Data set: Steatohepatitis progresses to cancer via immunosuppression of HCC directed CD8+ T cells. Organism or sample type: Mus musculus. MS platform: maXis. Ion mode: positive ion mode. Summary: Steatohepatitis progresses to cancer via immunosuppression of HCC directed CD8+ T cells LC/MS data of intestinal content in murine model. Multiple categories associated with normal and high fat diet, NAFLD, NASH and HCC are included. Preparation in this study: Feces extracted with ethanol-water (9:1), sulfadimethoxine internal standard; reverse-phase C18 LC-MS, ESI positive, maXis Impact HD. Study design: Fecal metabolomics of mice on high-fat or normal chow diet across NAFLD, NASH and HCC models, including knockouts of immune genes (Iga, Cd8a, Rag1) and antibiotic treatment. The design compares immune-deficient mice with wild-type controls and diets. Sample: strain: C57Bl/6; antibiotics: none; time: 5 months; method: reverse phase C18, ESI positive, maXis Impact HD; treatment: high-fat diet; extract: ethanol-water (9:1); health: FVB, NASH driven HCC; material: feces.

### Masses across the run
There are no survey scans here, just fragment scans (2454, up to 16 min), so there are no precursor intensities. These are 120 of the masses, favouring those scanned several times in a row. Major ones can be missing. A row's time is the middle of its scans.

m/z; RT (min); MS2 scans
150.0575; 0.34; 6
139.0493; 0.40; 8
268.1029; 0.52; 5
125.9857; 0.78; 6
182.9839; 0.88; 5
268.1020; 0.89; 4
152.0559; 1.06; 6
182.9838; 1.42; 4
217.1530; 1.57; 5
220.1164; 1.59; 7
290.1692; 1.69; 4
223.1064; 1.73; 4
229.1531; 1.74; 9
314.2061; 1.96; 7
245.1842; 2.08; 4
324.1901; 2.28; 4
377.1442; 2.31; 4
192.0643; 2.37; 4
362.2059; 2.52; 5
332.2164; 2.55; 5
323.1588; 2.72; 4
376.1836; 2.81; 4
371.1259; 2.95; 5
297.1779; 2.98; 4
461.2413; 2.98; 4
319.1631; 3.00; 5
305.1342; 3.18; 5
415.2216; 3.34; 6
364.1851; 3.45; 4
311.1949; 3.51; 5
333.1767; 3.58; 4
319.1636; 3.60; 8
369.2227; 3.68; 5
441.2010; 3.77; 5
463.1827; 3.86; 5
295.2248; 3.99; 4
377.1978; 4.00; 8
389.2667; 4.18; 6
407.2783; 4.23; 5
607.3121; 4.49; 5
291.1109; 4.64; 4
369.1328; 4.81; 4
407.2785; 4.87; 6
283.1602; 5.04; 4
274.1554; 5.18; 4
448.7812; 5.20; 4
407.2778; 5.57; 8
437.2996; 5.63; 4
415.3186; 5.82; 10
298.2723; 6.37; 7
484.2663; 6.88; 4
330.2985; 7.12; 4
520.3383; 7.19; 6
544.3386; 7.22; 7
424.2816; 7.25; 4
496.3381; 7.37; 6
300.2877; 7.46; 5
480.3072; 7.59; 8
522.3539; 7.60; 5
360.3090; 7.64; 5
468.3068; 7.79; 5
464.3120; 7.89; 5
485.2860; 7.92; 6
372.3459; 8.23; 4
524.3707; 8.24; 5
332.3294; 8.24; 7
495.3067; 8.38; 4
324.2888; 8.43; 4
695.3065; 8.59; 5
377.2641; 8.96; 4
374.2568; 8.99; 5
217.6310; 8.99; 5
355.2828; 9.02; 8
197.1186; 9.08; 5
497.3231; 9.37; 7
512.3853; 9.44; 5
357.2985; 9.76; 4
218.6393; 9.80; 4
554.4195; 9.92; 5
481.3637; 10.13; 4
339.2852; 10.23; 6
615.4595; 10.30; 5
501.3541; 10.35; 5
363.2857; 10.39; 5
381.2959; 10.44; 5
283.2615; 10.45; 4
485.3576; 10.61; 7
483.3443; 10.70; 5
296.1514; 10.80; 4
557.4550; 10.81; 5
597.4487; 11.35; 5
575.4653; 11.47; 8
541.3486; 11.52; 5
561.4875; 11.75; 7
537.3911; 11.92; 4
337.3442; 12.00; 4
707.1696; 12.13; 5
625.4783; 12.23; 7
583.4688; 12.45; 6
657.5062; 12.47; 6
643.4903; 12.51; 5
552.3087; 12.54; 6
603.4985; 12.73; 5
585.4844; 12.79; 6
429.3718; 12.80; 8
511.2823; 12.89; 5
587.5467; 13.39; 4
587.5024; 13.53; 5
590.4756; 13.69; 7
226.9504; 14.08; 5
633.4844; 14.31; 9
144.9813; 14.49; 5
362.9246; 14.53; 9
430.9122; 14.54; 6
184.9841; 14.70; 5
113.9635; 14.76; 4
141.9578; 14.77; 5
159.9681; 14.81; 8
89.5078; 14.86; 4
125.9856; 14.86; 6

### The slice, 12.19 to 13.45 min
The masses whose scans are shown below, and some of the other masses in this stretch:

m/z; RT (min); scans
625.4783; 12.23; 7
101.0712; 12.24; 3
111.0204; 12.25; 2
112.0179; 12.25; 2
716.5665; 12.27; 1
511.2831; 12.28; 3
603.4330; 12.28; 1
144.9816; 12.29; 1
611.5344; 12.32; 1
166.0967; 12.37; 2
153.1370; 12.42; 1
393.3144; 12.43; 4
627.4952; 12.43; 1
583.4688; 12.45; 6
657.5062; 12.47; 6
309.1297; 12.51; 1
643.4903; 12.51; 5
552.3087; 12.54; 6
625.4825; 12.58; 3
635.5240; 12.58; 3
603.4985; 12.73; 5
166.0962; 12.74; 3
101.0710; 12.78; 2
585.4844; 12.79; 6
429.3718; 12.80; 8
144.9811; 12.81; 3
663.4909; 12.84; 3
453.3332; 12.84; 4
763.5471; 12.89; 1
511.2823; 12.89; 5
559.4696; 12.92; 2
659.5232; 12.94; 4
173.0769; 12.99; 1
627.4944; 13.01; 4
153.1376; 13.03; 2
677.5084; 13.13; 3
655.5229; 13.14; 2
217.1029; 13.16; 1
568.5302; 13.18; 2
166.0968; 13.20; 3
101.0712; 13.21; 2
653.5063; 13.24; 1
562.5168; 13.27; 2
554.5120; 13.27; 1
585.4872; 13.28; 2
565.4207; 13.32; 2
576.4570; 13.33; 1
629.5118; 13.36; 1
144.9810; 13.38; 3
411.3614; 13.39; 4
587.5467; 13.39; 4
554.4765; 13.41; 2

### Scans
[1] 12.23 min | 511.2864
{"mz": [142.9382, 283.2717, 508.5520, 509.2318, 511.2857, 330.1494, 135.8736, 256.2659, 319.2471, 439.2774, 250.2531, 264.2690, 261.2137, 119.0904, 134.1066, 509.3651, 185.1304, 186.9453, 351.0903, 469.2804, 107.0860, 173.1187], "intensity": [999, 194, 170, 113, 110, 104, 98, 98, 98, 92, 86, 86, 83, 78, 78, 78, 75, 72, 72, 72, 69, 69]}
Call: Low-mass fragments fit 107.0860 C8H11+.

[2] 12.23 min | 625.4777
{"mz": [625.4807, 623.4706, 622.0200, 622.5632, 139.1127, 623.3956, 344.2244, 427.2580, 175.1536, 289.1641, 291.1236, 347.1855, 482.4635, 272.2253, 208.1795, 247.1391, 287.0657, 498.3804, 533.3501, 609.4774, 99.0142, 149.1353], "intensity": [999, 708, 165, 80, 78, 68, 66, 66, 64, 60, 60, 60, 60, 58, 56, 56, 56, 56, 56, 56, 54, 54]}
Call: Ion formula probably C40H65O5+. A better scan would help confirm this.

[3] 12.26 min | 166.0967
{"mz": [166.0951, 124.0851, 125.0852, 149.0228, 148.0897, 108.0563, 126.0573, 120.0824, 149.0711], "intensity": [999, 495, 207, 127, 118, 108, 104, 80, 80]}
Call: Ion formula probably C8H12N3O+.
Candidates for C8H11N3O [M+H]+, with the chance of each: N-(2,4-diaminophenyl)acetamide, CC(=O)Nc1ccc(N)cc1N: 11%; CC(=O)Nc1c(N)cccc1N (in silico): 5%; CC(=O)Nc1cc(C)cc(N)n1 (in silico): 3%; none of these: 81%
Annotated peaks: 124.0851 C6H10N3+; 149.0711 C8H9N2O+; 166.0951 C8H12N3O+ (precursor)

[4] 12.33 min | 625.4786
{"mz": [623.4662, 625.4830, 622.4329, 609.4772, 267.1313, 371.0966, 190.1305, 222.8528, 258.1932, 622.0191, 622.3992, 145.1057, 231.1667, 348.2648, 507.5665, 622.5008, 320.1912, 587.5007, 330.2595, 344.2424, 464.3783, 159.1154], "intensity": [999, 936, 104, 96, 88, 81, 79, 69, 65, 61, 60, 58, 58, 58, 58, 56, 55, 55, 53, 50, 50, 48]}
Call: The ion is C38H66NaO5+. Another ion of the same compound would help confirm this.

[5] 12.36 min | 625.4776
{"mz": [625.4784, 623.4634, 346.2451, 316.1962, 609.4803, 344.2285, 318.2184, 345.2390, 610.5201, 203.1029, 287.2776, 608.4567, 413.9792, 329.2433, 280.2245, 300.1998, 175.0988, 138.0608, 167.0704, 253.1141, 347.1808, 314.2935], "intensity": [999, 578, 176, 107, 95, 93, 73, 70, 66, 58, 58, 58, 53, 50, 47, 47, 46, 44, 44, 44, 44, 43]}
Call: The ion is C38H66NaO5+. Another ion of the same compound would help confirm this.

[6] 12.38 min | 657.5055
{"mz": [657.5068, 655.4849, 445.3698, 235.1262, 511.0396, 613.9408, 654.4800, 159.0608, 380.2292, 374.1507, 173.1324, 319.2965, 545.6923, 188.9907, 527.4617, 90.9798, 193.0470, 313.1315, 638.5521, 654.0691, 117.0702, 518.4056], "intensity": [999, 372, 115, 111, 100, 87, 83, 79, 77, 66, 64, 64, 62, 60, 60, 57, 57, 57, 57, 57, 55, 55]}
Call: Ion formula probably C39H70NaO6+. A better scan would help confirm this.

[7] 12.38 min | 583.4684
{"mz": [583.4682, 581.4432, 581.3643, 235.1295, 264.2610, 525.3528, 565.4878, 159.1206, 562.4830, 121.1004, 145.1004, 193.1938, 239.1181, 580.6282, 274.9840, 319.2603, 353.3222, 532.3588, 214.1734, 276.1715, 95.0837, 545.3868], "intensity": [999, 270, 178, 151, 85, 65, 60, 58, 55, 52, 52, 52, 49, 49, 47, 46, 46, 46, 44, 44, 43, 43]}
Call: Ion formula probably C36H64NaO4+. Another ion of the same compound would help confirm this.

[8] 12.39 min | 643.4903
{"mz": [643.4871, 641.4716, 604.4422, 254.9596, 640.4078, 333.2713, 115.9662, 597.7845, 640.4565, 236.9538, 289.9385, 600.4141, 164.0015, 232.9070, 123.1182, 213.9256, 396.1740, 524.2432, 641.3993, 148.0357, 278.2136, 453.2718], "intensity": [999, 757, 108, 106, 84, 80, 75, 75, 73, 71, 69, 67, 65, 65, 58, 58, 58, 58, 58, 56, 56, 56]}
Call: Ion formula probably C38H68NaO6+. A better scan would help confirm this.

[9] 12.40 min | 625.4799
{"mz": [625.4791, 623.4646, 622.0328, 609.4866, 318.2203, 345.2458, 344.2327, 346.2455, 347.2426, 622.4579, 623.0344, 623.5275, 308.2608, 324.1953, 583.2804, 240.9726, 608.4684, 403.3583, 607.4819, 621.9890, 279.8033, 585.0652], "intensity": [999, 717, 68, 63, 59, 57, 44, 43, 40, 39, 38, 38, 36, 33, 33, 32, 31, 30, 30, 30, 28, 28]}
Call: The ion is C38H66NaO5+. Another ion of the same compound would help confirm this.

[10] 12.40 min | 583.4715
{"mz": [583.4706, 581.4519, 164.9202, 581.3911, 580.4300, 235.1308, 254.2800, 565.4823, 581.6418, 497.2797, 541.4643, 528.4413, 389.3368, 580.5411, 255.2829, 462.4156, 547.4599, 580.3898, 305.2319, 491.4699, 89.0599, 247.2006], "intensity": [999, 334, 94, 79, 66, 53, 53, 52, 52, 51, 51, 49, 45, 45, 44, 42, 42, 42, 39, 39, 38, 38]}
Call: Ion formula probably C36H64NaO4+. Another ion of the same compound would help confirm this.

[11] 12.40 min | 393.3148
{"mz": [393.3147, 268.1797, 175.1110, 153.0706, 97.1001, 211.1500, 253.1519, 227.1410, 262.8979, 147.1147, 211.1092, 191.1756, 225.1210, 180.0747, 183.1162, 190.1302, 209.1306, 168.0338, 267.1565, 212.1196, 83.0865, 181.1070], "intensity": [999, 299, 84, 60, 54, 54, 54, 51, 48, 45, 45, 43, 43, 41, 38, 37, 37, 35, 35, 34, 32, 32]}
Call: Ion formula probably C28H41O+. A better scan would help confirm this.
Candidates for C28H40O [M+H]+, with the chance of each: Ergosta-4,6,8(14),22-tetraen-3-one, CC(C)C(C)C=CC(C)C1CCC2=C3C=CC4=CC(=O)CCC4(C)C3CCC21C: 29%; none of these: 71%
Annotated peaks: 83.0865 C6H11+; 97.1001 C7H13+; 147.1147 C11H15+; 153.0706 C12H9+; 175.1110 C12H15O+; 183.1162 C14H15+; 209.1306 C16H17+; 211.1092 C15H15O+; 227.1410 C16H19O+; 393.3147 C28H41O+ (precursor)

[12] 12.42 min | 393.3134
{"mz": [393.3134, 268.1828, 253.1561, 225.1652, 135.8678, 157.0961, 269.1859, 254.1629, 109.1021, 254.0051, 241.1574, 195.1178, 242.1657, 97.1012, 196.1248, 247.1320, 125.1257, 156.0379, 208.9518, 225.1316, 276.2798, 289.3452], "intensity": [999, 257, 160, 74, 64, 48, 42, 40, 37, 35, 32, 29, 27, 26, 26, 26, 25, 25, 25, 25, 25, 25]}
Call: Ion formula probably C28H41O+. A better scan would help confirm this.
Candidates for C28H40O [M+H]+, with the chance of each: Ergosta-4,6,8(14),22-tetraen-3-one, CC(C)C(C)C=CC(C)C1CCC2=C3C=CC4=CC(=O)CCC4(C)C3CCC21C: 29%; none of these: 71%
Annotated peaks: 97.1012 C7H13+; 109.1021 C8H13+; 195.1178 C15H15+; 241.1574 C17H21O+; 253.1561 C18H21O+; 393.3134 C28H41O+ (precursor)

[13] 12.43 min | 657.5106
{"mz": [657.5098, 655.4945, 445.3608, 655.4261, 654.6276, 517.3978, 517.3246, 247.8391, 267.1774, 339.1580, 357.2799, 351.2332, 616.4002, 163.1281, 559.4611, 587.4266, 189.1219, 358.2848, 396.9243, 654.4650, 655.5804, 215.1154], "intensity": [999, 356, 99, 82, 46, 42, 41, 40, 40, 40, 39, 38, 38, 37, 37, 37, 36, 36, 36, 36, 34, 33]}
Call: Ion formula probably C39H70NaO6+. A better scan would help confirm this.

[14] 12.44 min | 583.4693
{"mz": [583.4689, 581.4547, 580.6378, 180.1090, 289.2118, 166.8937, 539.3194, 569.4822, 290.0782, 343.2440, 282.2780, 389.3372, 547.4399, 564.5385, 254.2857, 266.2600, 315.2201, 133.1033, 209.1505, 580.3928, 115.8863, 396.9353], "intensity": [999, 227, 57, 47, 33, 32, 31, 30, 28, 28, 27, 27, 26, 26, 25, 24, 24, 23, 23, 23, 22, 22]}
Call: Ion formula probably C36H64NaO4+. Another ion of the same compound would help confirm this.

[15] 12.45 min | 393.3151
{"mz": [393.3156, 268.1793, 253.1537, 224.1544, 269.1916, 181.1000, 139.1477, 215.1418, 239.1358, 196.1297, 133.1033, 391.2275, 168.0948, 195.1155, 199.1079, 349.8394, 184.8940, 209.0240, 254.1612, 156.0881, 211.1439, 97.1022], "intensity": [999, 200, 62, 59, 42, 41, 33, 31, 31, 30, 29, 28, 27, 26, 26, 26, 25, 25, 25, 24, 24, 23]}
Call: Ion formula probably C28H41O+. A better scan would help confirm this.

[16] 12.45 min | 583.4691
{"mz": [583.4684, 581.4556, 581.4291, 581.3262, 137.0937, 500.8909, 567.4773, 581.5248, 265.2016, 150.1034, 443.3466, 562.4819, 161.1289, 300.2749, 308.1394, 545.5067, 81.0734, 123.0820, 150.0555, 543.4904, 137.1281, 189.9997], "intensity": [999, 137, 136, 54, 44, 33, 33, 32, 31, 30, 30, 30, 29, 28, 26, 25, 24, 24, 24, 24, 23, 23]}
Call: Ion formula probably C36H64NaO4+. Another ion of the same compound would help confirm this.

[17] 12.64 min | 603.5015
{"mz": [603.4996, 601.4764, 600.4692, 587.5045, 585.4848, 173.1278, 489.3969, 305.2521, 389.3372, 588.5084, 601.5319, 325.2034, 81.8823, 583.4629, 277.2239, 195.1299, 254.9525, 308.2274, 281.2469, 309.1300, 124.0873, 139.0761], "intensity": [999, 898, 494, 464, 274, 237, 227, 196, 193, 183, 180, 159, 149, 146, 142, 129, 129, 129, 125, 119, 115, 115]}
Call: The ion is C38H67O5+. A better scan would help confirm this.

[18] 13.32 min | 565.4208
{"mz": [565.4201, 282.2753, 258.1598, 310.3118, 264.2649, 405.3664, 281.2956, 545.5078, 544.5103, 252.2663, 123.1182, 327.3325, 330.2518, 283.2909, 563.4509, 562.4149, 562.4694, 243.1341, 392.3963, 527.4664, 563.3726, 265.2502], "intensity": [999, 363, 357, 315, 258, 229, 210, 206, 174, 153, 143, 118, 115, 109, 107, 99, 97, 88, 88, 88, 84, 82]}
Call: No confident match or formula.

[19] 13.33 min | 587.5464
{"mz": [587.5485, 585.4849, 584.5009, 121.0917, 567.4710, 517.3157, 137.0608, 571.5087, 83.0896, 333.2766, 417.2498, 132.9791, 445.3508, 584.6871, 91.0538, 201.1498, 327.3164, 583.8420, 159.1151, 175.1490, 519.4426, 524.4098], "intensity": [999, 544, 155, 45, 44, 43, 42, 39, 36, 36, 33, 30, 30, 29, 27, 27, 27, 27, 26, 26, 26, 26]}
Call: Ion formula probably C36H72N2NaO2+. Another ion of the same compound would help confirm this.

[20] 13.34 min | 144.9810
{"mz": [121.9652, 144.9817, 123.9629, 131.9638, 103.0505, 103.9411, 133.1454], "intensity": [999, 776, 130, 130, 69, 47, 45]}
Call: Likely inorganic or metal-containing ion.

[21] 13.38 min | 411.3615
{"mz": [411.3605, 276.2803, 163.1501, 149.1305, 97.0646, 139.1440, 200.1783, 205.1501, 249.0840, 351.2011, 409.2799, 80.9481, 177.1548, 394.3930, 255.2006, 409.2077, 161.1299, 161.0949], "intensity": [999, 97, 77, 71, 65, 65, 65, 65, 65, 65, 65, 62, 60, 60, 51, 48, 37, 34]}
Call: Ion formula probably C29H47O+. A better scan would help confirm this.

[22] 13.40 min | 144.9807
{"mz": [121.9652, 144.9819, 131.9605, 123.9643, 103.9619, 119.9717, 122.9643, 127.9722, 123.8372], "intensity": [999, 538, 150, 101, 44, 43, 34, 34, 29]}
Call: Likely inorganic or metal-containing ion. A better scan would help confirm this.

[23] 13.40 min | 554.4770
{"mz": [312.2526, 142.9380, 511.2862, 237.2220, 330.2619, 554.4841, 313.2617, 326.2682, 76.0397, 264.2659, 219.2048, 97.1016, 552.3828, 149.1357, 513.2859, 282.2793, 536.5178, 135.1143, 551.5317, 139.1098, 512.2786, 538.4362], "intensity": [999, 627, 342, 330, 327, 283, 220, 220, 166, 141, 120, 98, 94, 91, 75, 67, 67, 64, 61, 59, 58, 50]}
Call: Tentatively CC(C)CCCCCCCCCCCC(=O)OC(CCCCCCCCCCC(C)C)CC(=O)NCC(=O)O or a related isomer (C33H63NO5, [M+H]+).
Candidates for C33H63NO5 [M+H]+, with the chance of each: CC(C)CCCCCCCCCCCC(=O)OC(CCCCCCCCCCC(C)C)CC(=O)NCC(=O)O: 22%; Topostin B-553, CCCCCCCCCCCCCC(CC(=O)NCC(=O)O)OC(=O)CCCCCCCCCCCC(C)C: 12%; none of these: 66%
Annotated peaks: 76.0397 C2H6NO2+; 97.1016 C7H13+; 139.1098 C9H15O+; 237.2220 C16H29O+; 264.2659 C18H34N+; 282.2793 C18H36NO+; 312.2526 C18H34NO3+; 326.2682 C19H36NO3+; 330.2619 C18H36NO4+

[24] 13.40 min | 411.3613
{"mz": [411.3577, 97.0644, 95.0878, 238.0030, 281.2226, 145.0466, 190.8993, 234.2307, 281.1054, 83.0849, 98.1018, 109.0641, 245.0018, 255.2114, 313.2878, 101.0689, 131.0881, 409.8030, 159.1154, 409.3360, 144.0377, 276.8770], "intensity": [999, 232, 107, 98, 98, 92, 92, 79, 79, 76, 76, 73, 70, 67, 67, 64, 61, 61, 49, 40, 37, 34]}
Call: The ion is C29H47O+. A better scan would help confirm this.

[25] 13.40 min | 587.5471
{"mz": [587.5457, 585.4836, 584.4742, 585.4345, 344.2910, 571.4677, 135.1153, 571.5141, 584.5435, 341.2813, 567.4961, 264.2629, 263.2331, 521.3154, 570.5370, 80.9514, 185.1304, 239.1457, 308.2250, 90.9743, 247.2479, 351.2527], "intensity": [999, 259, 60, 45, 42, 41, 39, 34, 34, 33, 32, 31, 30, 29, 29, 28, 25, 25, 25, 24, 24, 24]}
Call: The ion is C36H72N2NaO2+. Another ion of the same compound would help confirm this.

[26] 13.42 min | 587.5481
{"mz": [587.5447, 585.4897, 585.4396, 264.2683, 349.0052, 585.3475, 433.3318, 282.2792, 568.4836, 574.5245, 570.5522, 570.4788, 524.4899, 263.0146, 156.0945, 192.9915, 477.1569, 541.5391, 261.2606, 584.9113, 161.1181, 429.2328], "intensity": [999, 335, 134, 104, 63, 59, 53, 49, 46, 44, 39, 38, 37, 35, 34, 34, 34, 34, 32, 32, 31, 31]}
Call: The ion is C36H72N2NaO2+. Another ion of the same compound would help confirm this.

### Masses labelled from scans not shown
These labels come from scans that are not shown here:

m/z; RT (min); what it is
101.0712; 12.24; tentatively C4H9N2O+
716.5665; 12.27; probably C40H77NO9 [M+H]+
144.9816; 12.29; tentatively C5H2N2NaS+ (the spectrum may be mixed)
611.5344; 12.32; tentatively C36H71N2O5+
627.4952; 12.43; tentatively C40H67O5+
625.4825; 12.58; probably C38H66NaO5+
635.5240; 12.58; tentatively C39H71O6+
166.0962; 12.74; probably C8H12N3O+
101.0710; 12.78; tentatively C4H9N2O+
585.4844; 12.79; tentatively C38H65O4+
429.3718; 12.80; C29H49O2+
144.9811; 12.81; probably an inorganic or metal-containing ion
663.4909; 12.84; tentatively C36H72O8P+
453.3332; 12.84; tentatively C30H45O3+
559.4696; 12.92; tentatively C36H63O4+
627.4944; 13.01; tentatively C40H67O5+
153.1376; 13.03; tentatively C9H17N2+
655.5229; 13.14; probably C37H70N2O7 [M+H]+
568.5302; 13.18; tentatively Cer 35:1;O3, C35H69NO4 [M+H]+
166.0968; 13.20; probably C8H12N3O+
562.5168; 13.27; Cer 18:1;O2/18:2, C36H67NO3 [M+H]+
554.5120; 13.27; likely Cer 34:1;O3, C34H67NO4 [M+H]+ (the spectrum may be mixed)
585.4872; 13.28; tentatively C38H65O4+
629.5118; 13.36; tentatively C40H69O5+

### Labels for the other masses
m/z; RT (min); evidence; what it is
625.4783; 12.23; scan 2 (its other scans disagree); tentatively C40H65O5+
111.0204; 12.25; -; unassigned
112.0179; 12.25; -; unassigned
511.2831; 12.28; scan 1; unassigned
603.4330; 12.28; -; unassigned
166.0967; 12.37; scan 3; tentatively C8H12N3O+
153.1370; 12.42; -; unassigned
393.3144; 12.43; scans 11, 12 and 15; tentatively C28H41O+
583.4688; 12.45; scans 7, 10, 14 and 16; tentatively C36H64NaO4+
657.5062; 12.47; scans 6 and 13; tentatively C39H70NaO6+
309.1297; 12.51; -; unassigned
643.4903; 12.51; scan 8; tentatively C38H68NaO6+
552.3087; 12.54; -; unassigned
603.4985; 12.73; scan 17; probably C38H67O5+
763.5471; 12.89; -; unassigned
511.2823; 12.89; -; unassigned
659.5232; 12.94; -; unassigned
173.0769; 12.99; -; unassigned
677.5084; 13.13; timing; probably [M+Na]+ of the molecule that gives 655.5229 (C37H70N2O7)
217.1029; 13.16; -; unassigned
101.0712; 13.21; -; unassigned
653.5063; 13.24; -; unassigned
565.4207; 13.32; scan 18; unassigned
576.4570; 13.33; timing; probably [M+Na]+ of the molecule that gives 554.4765 (C33H63NO5)
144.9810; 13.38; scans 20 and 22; probably an inorganic or metal-containing ion
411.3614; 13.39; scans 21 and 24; tentatively C29H47O+
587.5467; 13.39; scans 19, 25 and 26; tentatively C36H72N2NaO2+
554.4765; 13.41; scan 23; tentatively CC(C)CCCCCCCCCCCC(=O)OC(CCCCCCCCCCC(C)C)CC(=O)NCC(=O)O or an isomer, C33H63NO5 [M+H]+

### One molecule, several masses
- At 13.14 min, 2 masses probably come from one molecule, C37H70N2O7: 655.5229 [M+H]+ and 677.5084 [M+Na]+.
- At 13.41 min, 2 masses probably come from one molecule, tentatively CC(C)CCCCCCCCCCCC(=O)OC(CCCCCCCCCCC(C)C)CC(=O)NCC(=O)O or an isomer (C33H63NO5): 554.4765 [M+H]+ and 576.4570 [M+Na]+.